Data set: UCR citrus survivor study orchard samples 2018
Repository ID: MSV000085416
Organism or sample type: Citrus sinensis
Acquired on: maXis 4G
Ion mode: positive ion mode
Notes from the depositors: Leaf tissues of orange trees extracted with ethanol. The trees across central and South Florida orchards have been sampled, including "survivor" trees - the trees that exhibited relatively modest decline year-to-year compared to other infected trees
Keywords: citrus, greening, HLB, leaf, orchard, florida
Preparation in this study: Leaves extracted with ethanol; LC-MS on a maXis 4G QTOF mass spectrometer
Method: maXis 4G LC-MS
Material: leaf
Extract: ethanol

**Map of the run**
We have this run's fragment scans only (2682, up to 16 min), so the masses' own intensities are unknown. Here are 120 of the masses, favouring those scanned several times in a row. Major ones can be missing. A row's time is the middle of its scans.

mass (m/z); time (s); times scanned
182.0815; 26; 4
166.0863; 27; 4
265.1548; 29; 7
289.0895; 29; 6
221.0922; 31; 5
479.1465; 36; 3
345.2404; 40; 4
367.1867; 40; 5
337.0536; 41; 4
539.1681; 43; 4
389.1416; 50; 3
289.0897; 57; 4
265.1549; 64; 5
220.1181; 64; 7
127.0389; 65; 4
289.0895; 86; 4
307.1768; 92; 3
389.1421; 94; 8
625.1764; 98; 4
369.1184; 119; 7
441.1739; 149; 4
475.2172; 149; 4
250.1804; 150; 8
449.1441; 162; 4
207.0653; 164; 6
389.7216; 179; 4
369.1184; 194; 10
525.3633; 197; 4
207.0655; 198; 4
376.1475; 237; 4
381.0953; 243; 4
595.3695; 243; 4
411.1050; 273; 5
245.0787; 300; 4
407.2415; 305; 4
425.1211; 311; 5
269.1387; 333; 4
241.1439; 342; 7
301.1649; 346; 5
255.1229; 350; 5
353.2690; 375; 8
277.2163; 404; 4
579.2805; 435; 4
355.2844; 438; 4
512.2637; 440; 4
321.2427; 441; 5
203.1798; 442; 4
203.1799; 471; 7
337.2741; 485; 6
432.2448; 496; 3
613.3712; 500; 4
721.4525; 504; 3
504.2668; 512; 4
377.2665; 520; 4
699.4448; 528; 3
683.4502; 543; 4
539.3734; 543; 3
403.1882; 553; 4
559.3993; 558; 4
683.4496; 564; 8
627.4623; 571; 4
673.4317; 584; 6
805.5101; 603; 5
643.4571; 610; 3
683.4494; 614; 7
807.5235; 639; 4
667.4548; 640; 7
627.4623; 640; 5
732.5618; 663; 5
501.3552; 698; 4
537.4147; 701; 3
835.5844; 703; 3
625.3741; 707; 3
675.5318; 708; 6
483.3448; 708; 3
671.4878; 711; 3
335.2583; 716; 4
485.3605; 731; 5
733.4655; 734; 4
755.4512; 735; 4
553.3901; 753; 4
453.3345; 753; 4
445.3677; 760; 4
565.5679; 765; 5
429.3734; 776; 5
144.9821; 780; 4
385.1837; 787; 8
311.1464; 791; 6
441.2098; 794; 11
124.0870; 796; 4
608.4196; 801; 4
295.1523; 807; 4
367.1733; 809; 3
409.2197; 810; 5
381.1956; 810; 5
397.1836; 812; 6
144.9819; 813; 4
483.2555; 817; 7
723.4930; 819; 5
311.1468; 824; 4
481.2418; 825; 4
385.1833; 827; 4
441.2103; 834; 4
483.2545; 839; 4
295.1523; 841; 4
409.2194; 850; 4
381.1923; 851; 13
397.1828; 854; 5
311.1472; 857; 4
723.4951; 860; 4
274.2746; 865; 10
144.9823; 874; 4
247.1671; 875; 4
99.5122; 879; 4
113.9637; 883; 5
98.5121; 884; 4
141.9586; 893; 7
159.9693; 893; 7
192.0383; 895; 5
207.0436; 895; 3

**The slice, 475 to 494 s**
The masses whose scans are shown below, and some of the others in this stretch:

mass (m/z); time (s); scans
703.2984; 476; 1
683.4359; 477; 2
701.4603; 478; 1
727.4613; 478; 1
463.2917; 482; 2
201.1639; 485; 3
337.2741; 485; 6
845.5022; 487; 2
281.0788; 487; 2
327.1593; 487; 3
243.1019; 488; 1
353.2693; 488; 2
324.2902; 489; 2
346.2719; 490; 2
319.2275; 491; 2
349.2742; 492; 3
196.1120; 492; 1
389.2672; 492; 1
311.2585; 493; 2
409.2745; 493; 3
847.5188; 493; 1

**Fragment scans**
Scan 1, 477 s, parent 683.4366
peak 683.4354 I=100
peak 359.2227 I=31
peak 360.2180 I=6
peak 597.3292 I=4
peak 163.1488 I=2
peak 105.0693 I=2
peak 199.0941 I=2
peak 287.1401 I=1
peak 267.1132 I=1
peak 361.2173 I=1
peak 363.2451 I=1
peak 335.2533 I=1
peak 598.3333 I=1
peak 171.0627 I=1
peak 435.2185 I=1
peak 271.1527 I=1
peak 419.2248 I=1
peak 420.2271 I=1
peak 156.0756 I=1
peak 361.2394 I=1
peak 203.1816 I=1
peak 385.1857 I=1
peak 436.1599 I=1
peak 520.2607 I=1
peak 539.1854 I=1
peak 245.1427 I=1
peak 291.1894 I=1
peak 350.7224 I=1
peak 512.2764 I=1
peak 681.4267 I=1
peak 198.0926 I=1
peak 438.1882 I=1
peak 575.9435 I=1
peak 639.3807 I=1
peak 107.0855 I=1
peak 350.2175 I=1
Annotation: [M+H]+ of C37H62O11, probably Dereplicator Identification - 26-deoxylaidlomycin, CCC(=O)OC(C(C)C(=O)O)C(C)C1OC2(CCC(C)(C3CCC(C)(C4OC(C5OC(C)(O)C(C)CC5C)CC4C)O3)O2)CC(O)C1C. This scan alone may not settle the call.
Annotated peaks: 105.0693: C8H9+; 163.1488: C12H19+; 359.2227: C22H31O4+; 361.2173: C25H29O2+; 683.4354: C37H63O11+ precursor
Ranked candidates for C37H62O11 [M+H]+: Dereplicator Identification - 26-deoxylaidlomycin, CCC(=O)OC(C(C)C(=O)O)C(C)C1OC2(CCC(C)(C3CCC(C)(C4OC(C5OC(C)(O)C(C)CC5C)CC4C)O3)O2)CC(O)C1C, p=0.75; none of these, p=0.25

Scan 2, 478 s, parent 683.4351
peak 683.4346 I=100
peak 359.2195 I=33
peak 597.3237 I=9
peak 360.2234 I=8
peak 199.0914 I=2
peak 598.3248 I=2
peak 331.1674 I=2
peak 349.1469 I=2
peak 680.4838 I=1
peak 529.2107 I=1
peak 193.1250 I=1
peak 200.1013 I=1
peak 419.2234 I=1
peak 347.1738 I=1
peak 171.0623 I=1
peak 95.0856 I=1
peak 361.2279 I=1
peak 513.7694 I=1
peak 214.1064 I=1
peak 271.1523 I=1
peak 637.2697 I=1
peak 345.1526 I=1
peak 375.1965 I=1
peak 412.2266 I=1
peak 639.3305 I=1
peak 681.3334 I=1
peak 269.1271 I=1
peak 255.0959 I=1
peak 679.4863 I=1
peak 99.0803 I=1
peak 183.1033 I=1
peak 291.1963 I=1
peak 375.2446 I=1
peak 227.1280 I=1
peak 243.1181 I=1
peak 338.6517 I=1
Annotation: Tentative composition C37H63O11+. This scan alone may not settle the call.

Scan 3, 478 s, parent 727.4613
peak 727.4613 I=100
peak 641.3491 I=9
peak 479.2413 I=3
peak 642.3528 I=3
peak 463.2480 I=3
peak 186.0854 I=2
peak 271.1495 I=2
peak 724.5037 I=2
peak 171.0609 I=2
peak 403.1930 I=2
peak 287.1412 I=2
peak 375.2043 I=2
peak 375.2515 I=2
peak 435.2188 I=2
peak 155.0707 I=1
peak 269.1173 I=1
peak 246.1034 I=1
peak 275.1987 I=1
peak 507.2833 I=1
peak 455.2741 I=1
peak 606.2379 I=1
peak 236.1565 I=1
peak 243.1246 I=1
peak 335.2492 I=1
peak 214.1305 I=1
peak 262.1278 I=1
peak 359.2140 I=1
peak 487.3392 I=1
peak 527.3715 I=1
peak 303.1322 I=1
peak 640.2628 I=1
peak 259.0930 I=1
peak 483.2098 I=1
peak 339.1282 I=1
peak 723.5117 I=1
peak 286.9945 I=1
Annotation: Tentative composition C39H67O12+. This scan alone may not settle the call.

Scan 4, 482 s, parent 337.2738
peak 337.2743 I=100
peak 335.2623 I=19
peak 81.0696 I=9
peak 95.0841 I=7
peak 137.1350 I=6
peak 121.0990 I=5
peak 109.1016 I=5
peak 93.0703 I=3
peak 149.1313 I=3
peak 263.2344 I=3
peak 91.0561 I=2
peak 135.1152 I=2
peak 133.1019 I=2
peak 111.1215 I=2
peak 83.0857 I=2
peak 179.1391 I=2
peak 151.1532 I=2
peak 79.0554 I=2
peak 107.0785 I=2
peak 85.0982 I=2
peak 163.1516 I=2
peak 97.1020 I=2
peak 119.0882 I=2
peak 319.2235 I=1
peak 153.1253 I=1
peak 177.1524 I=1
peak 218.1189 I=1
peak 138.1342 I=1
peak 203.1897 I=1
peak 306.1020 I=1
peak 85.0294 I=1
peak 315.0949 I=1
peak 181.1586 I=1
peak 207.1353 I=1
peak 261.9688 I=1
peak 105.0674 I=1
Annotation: Composition C21H37O3+; not identified further. This scan alone may not settle the call.

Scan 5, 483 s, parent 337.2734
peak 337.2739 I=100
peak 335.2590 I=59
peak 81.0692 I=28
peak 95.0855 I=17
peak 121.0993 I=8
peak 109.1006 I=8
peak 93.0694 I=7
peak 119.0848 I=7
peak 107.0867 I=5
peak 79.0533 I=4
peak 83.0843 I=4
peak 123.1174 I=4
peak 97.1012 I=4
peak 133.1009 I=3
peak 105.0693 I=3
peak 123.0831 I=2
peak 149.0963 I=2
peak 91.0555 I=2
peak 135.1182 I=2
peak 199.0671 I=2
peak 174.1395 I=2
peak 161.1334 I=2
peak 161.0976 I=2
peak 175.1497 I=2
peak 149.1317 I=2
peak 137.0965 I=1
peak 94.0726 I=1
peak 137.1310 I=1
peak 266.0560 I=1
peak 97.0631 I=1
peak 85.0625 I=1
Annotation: Composition C21H37O3+; not identified further.

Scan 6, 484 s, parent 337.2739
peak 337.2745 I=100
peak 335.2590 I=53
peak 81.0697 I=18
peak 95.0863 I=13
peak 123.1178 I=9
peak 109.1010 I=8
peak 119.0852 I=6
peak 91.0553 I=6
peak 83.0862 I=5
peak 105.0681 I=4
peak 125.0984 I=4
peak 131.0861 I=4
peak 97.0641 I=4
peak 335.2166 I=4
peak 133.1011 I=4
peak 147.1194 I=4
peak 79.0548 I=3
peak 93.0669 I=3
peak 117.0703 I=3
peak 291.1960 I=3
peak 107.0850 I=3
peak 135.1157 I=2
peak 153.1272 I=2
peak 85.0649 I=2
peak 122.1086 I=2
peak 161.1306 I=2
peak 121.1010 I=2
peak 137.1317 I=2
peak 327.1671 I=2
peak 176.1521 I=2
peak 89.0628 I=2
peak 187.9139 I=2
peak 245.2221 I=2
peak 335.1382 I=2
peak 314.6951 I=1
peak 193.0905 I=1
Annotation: Composition C21H37O3+; not identified further.

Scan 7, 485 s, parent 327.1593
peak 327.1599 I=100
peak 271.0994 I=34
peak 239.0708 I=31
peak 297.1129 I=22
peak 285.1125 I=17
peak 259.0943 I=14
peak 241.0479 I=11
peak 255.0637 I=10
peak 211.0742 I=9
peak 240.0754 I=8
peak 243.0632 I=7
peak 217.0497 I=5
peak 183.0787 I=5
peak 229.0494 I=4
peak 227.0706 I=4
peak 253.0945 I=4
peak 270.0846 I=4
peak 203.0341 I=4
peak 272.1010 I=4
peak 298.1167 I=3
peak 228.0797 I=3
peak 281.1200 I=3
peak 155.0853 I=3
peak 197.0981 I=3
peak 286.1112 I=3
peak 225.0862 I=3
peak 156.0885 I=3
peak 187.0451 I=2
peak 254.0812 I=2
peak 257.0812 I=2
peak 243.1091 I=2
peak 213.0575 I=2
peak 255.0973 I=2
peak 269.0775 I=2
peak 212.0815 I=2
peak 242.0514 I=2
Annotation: Composition C20H23O4+; not identified further. This scan alone may not settle the call.

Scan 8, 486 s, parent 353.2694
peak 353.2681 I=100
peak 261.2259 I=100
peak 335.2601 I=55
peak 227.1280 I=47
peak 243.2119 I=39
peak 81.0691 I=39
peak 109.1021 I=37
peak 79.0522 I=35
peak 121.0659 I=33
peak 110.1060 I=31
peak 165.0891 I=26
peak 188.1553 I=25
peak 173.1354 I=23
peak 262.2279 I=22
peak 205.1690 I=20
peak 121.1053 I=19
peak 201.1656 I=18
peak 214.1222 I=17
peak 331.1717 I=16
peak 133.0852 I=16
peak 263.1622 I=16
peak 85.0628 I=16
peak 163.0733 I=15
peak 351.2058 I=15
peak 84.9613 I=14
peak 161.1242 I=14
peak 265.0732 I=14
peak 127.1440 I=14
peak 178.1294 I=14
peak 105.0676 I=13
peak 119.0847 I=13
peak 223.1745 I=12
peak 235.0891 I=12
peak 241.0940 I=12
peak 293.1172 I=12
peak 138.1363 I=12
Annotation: Tentative composition C21H37O4+. Some main peaks are unassigned, so the spectrum may be mixed.

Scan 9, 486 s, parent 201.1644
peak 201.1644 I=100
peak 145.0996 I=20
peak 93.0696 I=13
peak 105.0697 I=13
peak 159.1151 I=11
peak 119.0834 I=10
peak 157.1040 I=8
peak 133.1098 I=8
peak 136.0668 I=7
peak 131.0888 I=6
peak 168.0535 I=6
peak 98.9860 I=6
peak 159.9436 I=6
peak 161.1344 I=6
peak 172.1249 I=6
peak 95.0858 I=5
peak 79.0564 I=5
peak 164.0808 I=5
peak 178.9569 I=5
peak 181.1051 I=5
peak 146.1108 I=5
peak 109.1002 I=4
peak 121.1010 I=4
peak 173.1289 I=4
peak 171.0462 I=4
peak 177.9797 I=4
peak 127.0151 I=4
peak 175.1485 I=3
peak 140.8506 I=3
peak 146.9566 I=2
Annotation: Composition C15H21+; not identified further.

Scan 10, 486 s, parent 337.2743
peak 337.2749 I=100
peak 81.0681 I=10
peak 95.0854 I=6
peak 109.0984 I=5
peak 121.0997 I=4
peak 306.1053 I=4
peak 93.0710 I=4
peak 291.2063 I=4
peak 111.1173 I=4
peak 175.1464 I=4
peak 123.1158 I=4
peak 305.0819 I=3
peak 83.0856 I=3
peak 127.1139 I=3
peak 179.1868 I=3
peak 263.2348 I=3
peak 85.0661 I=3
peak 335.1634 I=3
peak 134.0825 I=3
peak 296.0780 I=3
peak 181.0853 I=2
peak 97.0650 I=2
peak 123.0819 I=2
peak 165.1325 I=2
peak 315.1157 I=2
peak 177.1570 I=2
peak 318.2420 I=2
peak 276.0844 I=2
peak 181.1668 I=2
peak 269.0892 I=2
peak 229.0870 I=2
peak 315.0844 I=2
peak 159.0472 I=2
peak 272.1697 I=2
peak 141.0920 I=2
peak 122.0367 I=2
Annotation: Tentative composition C21H37O3+.

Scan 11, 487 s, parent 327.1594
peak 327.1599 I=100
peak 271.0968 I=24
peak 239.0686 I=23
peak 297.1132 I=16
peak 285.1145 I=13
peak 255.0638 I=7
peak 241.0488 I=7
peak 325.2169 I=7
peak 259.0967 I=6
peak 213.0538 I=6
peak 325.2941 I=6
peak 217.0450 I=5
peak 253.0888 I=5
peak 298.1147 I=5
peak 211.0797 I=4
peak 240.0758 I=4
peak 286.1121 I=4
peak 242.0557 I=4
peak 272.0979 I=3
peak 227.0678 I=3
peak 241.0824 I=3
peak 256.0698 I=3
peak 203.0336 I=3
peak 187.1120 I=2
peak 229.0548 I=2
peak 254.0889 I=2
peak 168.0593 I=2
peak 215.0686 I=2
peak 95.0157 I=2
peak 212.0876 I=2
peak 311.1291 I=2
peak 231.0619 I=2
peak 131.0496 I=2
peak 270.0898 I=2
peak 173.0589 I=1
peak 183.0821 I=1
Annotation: Composition C20H23O4+; not identified further. This scan alone may not settle the call.

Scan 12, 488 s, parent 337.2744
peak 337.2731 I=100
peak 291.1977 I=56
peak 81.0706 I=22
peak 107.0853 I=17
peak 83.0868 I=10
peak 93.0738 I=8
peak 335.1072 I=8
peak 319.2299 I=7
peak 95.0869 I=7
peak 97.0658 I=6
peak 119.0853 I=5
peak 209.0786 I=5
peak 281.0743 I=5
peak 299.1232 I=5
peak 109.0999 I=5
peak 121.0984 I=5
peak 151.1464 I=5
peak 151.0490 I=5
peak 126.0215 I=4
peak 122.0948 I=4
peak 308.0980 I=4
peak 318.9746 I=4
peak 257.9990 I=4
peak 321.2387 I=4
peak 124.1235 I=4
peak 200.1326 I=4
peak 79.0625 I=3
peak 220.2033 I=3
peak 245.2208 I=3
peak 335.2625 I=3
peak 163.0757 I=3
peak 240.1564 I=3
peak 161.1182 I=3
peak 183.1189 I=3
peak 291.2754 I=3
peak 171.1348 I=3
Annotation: Tentative composition C21H37O3+.

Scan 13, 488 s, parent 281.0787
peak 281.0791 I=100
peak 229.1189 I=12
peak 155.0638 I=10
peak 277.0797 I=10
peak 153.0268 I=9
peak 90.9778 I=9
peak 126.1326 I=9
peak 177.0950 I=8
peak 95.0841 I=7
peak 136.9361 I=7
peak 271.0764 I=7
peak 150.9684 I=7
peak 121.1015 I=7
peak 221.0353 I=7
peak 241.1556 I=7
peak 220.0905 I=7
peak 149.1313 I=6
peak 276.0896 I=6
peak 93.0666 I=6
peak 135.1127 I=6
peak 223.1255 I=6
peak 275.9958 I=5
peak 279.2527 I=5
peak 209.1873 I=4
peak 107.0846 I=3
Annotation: Tentative composition C15H14NaO4+. This scan alone may not settle the call.

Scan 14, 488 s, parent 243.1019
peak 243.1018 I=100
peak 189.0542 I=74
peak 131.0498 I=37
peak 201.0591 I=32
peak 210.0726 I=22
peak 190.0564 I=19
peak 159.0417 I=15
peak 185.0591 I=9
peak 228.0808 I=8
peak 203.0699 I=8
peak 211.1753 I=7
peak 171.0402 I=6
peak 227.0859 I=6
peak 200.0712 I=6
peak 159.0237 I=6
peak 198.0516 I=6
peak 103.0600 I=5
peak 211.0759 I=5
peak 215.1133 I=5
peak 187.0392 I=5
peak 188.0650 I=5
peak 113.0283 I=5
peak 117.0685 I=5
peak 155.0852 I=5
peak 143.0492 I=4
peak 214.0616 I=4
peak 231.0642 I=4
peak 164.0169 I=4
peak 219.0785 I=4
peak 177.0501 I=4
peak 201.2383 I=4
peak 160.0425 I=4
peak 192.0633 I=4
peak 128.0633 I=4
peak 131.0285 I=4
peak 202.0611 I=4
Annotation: Ion C15H15O3+, likely [M+H]+ of C15H14O3; structure open. Likely class: Coumarins and derivatives.
Annotated peaks: 131.0498: C9H7O+ (loss of C6H8O2); 143.0492: C10H7O+ (loss of C5H8O2); 155.0852: C12H11+ (loss of C3H4O3); 185.0591: C12H9O2+ (loss of C3H6O); 187.0392: C11H7O3+ (loss of C4H8); 189.0542: C11H9O3+ (loss of C4H6); 203.0699: C12H11O3+ (loss of C3H4); 243.1018: C15H15O3+ precursor
Ranked candidates for C15H16O4 [M+H-H2O]+: Auraptenol, C=C(C)C(O)Cc1c(OC)ccc2ccc(=O)oc12, p=0.06; Micromarin F, COc1ccc2ccc(=O)oc2c1CC=C(C)CO, p=0.05; none of these, p=0.89

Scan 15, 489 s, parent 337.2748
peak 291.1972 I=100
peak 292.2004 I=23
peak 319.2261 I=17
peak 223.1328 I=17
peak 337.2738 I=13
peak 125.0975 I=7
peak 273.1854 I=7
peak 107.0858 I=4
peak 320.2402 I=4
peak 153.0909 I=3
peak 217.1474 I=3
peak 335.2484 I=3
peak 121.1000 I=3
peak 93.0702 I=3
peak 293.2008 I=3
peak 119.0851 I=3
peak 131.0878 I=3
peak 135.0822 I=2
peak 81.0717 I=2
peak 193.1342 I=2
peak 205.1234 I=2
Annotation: Composition C21H37O3+; not identified further. This scan alone may not settle the call. Some main peaks are unassigned, so the spectrum may be mixed.

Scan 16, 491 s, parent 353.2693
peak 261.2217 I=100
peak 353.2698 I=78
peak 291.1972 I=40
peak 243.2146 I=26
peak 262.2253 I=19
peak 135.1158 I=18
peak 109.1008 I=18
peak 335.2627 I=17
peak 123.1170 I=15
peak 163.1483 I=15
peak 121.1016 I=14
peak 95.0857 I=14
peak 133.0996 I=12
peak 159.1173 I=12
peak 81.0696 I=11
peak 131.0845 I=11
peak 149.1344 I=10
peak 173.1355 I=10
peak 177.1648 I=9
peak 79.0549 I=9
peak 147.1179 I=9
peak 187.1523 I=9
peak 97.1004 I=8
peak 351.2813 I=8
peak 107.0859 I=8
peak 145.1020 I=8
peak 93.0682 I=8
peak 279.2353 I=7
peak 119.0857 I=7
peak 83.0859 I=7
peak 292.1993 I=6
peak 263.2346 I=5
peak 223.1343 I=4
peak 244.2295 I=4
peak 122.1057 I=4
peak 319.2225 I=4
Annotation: Ion C21H37O4+, likely [M+H]+ of C21H36O4; structure open. This scan alone may not settle the call.
Annotated peaks: 79.0549: C6H7+; 81.0696: C6H9+; 83.0859: C6H11+; 95.0857: C7H11+; 97.1004: C7H13+; 107.0859: C8H11+; 109.1008: C8H13+; 119.0857: C9H11+; 121.1016: C9H13+; 123.1170: C9H15+; 131.0845: C10H11+; 135.1158: C10H15+; 145.1020: C11H13+; 159.1173: C12H15+; 163.1483: C12H19+ (loss of C9H18O4); 261.2217: C18H29O+ (loss of C3H8O3); 353.2698: C21H37O4+ precursor

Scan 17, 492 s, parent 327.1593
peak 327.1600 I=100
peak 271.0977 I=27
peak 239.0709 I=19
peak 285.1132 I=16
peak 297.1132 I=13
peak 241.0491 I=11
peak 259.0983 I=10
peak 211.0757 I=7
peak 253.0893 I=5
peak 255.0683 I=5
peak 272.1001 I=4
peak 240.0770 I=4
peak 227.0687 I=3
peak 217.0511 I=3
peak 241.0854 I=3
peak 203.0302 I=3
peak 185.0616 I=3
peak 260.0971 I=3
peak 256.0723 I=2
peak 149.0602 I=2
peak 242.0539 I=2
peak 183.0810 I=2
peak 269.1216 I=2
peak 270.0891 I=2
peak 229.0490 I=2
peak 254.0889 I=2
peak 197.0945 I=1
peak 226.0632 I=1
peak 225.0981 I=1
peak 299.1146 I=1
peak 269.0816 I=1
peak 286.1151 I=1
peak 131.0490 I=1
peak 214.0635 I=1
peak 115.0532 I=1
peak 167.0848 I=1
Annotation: Composition C20H23O4+; not identified further. This scan alone may not settle the call.

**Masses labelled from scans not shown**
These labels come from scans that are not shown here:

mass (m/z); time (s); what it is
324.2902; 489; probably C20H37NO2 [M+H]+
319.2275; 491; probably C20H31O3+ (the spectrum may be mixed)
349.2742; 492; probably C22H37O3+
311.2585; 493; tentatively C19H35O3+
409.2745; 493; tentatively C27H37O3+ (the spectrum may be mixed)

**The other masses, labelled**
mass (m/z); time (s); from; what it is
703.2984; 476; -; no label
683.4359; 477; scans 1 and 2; likely Dereplicator Identification - 26-deoxylaidlomycin, C37H62O11 [M+H]+
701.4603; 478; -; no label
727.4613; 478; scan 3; tentatively C39H67O12+
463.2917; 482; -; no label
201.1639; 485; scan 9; probably C15H21+
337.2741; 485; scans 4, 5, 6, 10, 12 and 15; probably C21H37O3+
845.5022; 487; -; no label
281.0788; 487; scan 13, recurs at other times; tentatively C15H14NaO4+ (perhaps background, or a peak's tail)
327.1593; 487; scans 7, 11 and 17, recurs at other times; probably C20H23O4+ (perhaps background, or a peak's tail)
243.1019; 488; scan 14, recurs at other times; probably C15H14O3 [M+H]+ (perhaps background, or a peak's tail)
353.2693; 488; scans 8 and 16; probably C21H36O4 [M+H]+
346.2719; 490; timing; probably [M+Na]+ of the molecule that gives 324.2902 (C20H37NO2)
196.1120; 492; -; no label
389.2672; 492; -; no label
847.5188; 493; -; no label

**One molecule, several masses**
- At 489 s, 2 masses probably come from one molecule, C20H37NO2: 324.2902 [M+H]+ and 346.2719 [M+Na]+.